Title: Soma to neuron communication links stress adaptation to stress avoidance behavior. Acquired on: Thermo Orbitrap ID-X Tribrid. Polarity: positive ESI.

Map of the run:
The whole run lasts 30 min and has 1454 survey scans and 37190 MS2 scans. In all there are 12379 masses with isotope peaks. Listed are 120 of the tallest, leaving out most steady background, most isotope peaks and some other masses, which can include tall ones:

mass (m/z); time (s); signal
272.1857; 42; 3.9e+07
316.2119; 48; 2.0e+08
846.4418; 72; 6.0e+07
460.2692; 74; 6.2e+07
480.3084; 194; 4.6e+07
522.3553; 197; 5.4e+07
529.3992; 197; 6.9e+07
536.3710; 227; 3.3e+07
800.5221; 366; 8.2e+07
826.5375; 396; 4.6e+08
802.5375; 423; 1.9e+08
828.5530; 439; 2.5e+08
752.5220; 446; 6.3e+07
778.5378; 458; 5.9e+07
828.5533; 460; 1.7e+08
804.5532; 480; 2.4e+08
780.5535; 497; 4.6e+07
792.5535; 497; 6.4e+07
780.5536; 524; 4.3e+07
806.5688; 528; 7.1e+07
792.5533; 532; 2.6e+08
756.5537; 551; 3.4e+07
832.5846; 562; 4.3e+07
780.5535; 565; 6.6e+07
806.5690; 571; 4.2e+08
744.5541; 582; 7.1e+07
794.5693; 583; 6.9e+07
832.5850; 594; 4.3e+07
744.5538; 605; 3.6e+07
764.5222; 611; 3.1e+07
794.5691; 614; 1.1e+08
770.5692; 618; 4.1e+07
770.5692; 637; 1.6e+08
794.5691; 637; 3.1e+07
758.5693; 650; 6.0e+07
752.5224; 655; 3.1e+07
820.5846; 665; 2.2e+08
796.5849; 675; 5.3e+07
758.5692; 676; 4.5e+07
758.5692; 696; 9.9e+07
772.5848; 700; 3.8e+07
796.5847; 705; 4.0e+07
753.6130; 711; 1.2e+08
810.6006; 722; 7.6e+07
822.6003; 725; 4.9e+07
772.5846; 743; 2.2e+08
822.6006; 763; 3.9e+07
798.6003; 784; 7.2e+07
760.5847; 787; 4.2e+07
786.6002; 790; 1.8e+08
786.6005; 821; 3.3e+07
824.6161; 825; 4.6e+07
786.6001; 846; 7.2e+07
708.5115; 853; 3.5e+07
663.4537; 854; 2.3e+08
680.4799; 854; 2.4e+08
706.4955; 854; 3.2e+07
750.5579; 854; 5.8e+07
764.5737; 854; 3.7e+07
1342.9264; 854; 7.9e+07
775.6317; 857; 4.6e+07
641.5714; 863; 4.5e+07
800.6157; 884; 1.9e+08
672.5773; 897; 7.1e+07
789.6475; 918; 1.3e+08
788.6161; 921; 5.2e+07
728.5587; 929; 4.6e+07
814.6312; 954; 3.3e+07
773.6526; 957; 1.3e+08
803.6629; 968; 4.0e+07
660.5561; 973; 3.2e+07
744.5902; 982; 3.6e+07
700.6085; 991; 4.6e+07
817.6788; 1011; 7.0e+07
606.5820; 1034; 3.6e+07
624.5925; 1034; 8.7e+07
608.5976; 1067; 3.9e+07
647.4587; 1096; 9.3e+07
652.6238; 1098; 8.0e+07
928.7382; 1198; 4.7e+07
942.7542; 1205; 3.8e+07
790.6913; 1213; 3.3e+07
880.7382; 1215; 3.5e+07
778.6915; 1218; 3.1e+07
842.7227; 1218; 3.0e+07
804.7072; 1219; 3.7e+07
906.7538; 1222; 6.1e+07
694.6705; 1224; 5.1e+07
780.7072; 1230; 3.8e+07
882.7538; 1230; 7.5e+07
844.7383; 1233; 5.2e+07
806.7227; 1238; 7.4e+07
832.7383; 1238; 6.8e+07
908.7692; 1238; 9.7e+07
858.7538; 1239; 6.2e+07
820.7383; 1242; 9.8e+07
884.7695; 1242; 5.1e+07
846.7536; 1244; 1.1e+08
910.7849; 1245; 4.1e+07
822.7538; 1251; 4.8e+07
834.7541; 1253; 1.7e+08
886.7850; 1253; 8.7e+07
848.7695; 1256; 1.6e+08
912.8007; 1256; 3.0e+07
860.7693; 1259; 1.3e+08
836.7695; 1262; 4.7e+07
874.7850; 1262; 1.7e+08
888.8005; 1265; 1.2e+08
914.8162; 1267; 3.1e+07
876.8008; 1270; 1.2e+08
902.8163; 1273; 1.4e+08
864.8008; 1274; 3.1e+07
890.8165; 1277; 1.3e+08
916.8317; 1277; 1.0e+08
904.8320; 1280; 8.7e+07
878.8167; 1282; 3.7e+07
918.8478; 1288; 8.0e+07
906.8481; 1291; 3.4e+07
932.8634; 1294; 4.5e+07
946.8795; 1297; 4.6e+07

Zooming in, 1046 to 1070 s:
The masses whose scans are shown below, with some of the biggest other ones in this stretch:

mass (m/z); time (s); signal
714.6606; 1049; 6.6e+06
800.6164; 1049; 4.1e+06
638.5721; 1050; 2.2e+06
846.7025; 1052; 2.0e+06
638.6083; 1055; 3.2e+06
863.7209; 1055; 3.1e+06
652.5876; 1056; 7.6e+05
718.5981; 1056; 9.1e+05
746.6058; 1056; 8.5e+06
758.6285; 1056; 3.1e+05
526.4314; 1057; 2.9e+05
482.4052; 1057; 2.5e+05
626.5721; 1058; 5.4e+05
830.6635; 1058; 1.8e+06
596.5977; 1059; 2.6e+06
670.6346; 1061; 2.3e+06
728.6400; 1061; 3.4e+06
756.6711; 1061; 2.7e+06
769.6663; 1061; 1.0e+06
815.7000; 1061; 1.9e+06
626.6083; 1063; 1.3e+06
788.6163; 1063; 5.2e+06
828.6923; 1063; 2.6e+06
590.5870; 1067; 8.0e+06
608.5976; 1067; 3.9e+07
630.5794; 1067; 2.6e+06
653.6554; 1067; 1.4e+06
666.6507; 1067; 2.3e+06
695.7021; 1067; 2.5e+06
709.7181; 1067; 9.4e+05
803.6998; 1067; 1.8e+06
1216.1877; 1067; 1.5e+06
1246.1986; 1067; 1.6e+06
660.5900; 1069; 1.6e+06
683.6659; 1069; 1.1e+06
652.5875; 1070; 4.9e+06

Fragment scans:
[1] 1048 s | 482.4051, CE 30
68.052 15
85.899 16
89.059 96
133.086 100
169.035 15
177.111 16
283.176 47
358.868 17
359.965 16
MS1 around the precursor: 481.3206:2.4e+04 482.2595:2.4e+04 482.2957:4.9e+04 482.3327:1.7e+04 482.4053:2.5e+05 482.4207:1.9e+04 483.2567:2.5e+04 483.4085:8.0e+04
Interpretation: Ion C25H56NO7+, likely [M+NH4]+ of C25H52O7; structure open. Likely class: Organooxygen compounds. A better scan would help confirm this.
Structure candidates for C25H52O7 [M+NH4]+, most likely first:
- 22% CCCCCCCCCCCCCOCCOCCOCCOCCOCCOCCO
- 6% CCCCCCCCCCCC(C)OCCOCCOCCOCCOCCOCCO (in silico)
- 72% something else

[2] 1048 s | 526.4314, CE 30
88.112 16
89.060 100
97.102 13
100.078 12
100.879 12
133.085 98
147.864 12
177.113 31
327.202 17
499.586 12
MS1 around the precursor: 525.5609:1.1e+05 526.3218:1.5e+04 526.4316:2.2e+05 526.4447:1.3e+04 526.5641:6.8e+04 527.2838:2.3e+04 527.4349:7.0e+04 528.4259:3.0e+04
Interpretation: Ion C27H60NO8+, likely [M+NH4]+ of C27H56O8; structure open. Likely class: Organooxygen compounds.
Peaks:
- m/z 327.202 C14H31O8+
- m/z 97.102 C7H13+
Structure candidates for C27H56O8 [M+NH4]+, most likely first:
- 19% CCCCCCCCCCCCCOCCOCCOCCOCCOCCOCCOCCO
- 10% CCCCCCCCCCCC(C)OCCOCCOCCOCCOCCOCCOCCO (in silico)
- 71% something else

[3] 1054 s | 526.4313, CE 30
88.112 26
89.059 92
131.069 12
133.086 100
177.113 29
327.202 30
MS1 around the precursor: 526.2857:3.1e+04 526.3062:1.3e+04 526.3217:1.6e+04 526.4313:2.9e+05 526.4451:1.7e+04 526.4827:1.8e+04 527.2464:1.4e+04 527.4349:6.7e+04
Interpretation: Ion formula C27H60NO8+; adduct and structure open. Likely class: Organooxygen compounds.
Peaks:
- m/z 131.069 C6H11O3+

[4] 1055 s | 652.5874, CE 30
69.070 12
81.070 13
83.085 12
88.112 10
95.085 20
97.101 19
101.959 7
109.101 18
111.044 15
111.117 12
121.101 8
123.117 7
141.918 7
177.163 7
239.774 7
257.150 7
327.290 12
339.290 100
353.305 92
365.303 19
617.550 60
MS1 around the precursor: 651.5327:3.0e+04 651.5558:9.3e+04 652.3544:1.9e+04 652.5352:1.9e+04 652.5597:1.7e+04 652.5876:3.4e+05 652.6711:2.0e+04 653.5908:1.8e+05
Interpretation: Ion formula C40H78NO5+; adduct and structure open. Likely class: Glycerolipids.
Peaks:
- m/z 617.550 C40H73O4+ (loss of H2O + NH3)
- m/z 365.303 C23H41O3+
- m/z 353.305 C22H41O3+
- m/z 339.290 C21H39O3+
- m/z 177.163 C13H21+
- m/z 123.117 C9H15+
- m/z 121.101 C9H13+
- m/z 111.117 C8H15+
- m/z 111.044 C6H7O2+
- m/z 109.101 C8H13+
- m/z 97.101 C7H13+
- m/z 95.085 C7H11+
- m/z 83.085 C6H11+
- m/z 81.070 C6H9+
- m/z 69.070 C5H9+

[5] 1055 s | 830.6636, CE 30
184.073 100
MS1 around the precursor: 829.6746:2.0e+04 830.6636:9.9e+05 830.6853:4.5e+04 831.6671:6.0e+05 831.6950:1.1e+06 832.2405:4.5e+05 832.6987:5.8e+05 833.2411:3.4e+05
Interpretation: Ion formula C47H93NO8P+; adduct and structure open. Likely class: Glycerophospholipids.
Peaks:
- m/z 184.073 C5H15NO4P+

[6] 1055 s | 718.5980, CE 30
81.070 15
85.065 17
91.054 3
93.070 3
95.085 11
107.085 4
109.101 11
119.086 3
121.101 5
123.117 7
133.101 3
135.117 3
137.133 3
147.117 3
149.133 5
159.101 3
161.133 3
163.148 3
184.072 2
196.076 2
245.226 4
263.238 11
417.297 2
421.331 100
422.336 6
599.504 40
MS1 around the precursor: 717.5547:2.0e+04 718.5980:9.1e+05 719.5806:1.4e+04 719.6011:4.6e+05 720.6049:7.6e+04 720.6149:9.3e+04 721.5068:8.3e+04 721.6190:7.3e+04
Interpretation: Ion C44H80NO6+, likely [M+NH4]+ of C44H76O6; structure open. Likely class: Glycerolipids.
Peaks:
- m/z 599.504 C39H67O4+
- m/z 421.331 C26H45O4+
- m/z 149.133 C11H17+
- m/z 123.117 C9H15+
- m/z 121.101 C9H13+
- m/z 109.101 C8H13+
- m/z 107.085 C8H11+
- m/z 95.085 C7H11+
- m/z 85.065 C5H9O+
- m/z 81.070 C6H9+

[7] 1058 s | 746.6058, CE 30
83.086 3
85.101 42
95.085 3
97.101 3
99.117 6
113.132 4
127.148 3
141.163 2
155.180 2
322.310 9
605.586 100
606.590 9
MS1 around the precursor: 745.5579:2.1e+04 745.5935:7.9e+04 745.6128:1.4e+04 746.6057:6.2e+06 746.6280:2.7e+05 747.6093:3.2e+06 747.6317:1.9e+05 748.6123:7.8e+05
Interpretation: Ion formula C42H85NO7P+; adduct and structure open. Likely class: Glycerophospholipids.
Peaks:
- m/z 605.586 C40H77O3+
- m/z 322.310 C21H40NO+
- m/z 99.117 C7H15+
- m/z 85.101 C6H13+

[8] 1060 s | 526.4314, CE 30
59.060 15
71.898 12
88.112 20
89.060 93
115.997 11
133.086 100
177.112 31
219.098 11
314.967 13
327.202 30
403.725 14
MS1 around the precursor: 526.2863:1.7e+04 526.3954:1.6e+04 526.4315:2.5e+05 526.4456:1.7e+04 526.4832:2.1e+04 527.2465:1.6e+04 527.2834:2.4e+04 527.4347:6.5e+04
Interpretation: Ion formula C27H60NO8+; adduct and structure open. Likely class: Organooxygen compounds.
Peaks:
- m/z 327.202 C14H31O8+

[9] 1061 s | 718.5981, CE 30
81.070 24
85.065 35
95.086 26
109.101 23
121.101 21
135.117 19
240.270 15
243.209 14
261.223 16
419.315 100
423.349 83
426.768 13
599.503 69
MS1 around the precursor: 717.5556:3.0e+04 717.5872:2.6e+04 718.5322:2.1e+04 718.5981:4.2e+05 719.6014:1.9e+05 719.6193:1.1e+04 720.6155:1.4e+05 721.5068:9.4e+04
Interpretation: Ion formula probably C44H80NO6+.
Peaks:
- m/z 599.503 C39H67O4+
- m/z 419.315 C26H43O4+
- m/z 135.117 C10H15+
- m/z 121.101 C9H13+
- m/z 109.101 C8H13+
- m/z 95.086 C7H11+
- m/z 85.065 C5H9O+
- m/z 81.070 C6H9+

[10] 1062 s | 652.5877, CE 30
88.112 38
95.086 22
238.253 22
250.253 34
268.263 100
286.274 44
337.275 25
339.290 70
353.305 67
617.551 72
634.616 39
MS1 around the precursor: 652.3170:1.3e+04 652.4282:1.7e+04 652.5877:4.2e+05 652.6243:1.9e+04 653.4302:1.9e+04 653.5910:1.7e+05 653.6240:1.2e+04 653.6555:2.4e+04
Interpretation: Ion formula C40H78NO5+; adduct and structure open. Likely class: Glycerolipids.
Peaks:
- m/z 617.551 C40H73O4+ (loss of H2O + NH3)
- m/z 353.305 C22H41O3+
- m/z 339.290 C21H39O3+
- m/z 337.275 C24H35N+•
- m/z 286.274 C17H36NO2+
- m/z 268.263 C17H34NO+
- m/z 250.253 C17H32N+
- m/z 238.253 C16H32N+

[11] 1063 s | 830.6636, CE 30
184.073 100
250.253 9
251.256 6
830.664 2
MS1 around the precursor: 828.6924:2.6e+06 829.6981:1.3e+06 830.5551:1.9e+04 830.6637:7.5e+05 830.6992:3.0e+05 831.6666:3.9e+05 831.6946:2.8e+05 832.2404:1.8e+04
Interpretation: PC 39:1, C47H92NO8P, [M+H]+; phosphatidylcholine by its class-specific fragments. Only the total of carbons and double bonds is known.
Peaks:
- m/z 830.664 C47H93NO8P+ (precursor)
- m/z 250.253 C17H32N+
- m/z 184.073 C5H15NO4P+

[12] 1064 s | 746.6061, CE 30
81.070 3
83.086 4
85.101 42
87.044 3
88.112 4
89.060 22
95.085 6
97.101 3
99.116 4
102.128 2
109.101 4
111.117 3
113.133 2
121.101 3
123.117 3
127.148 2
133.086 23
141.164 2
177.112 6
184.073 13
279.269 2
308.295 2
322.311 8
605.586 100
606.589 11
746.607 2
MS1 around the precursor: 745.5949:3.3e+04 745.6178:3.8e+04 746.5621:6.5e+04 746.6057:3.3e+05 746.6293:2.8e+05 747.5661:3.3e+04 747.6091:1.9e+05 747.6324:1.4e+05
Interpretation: Ion formula C42H85NO7P+; adduct and structure open. Likely class: Glycerophospholipids.
Peaks:
- m/z 746.607 C42H85NO7P+ (precursor)
- m/z 605.586 C40H77O3+
- m/z 184.073 C5H15NO4P+
- m/z 95.085 C7H11+
- m/z 85.101 C6H13+
- m/z 83.086 C6H11+

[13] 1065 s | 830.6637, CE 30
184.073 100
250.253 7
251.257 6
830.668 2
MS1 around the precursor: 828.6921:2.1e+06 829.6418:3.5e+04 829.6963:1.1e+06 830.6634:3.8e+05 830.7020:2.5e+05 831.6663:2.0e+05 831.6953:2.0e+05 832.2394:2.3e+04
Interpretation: Fragments are those of a phosphatidylcholine. Mass fits PC 39:1, C47H92NO8P, as [M+H]+. Sum composition; the individual chains are not resolved.
Peaks:
- m/z 830.668 C47H93NO8P+ (precursor)
- m/z 250.253 C17H32N+
- m/z 184.073 C5H15NO4P+

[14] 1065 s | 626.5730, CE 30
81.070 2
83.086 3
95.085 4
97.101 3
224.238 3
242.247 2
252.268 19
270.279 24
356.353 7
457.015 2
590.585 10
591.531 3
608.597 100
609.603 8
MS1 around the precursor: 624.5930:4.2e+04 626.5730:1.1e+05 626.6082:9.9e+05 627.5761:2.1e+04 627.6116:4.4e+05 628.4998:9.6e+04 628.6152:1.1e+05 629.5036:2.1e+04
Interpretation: Ion formula C38H76NO5+; adduct and structure open. A better scan would help confirm this. Some main peaks are unassigned, so the spectrum may be mixed. The spectrum may be mixed.

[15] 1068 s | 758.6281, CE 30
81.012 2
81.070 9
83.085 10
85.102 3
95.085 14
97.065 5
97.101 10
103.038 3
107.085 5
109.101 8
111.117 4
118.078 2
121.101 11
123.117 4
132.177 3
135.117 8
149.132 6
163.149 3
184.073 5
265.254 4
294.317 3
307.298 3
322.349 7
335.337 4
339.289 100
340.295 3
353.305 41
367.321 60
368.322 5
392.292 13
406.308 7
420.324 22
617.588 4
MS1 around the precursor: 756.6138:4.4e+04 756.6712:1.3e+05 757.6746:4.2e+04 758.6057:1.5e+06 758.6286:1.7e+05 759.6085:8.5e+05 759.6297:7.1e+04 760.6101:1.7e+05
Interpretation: Formula candidates: C47H84NO6+ 0.60. If right, neutral C47H80O6, [M+NH4]+. Under C47H84NO6+: fragment formulas: 367.321 C23H43O3+, 353.305 C22H41O3+, 339.289 C21H39O3+, 149.132 C11H17+, 135.117 C10H15+, 121.101 C9H13+, 111.117 C8H15+, 109.101 C8H13+, 107.085 C8H11+, 97.101 C7H13+, 97.065 C6H9O+, 95.085 C7H11+, 83.085 C6H11+, 81.070 C6H9+. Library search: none. The spectrum may be mixed.

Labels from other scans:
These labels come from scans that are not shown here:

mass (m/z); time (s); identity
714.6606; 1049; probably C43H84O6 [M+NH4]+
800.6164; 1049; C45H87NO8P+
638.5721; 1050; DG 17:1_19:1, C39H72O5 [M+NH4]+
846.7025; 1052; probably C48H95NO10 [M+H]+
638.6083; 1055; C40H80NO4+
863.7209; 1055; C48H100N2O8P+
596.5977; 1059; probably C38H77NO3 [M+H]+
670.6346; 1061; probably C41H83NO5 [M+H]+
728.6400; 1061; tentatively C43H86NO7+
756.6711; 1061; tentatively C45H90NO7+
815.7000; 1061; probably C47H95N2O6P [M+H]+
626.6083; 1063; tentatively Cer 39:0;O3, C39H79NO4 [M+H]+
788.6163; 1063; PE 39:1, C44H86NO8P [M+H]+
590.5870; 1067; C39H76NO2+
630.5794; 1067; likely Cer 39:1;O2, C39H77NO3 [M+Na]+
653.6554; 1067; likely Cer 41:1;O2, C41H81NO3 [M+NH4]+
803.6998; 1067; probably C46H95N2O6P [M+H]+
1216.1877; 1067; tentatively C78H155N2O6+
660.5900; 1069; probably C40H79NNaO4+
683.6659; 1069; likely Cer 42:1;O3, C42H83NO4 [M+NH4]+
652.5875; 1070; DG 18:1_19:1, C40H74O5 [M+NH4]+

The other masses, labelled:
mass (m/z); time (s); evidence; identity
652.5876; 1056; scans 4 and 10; C40H78NO5+
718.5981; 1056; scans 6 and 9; probably C44H76O6 [M+NH4]+
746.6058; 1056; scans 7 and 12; C42H85NO7P+
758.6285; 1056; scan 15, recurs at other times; unknown (perhaps background, or a peak's tail)
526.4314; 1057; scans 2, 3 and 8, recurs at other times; probably C27H56O8 [M+NH4]+ (perhaps background, or a peak's tail)
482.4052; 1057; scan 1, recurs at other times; probably C25H52O7 [M+NH4]+ (perhaps background, or a peak's tail)
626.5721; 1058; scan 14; probably C38H76NO5+ (the spectrum may be mixed)
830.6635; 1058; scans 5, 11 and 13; PC 39:1, C47H92NO8P [M+H]+
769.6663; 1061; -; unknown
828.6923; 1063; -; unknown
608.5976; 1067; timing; probably [M+H]+ of the molecule that gives 630.5794 (likely Cer 39:1;O2)
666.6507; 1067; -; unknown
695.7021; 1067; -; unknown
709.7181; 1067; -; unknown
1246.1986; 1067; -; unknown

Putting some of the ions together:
- At 1067 s, 2 masses probably come from one molecule, likely Cer 39:1;O2 (C39H77NO3): 630.5794 [M+Na]+ and 608.5976 [M+H]+.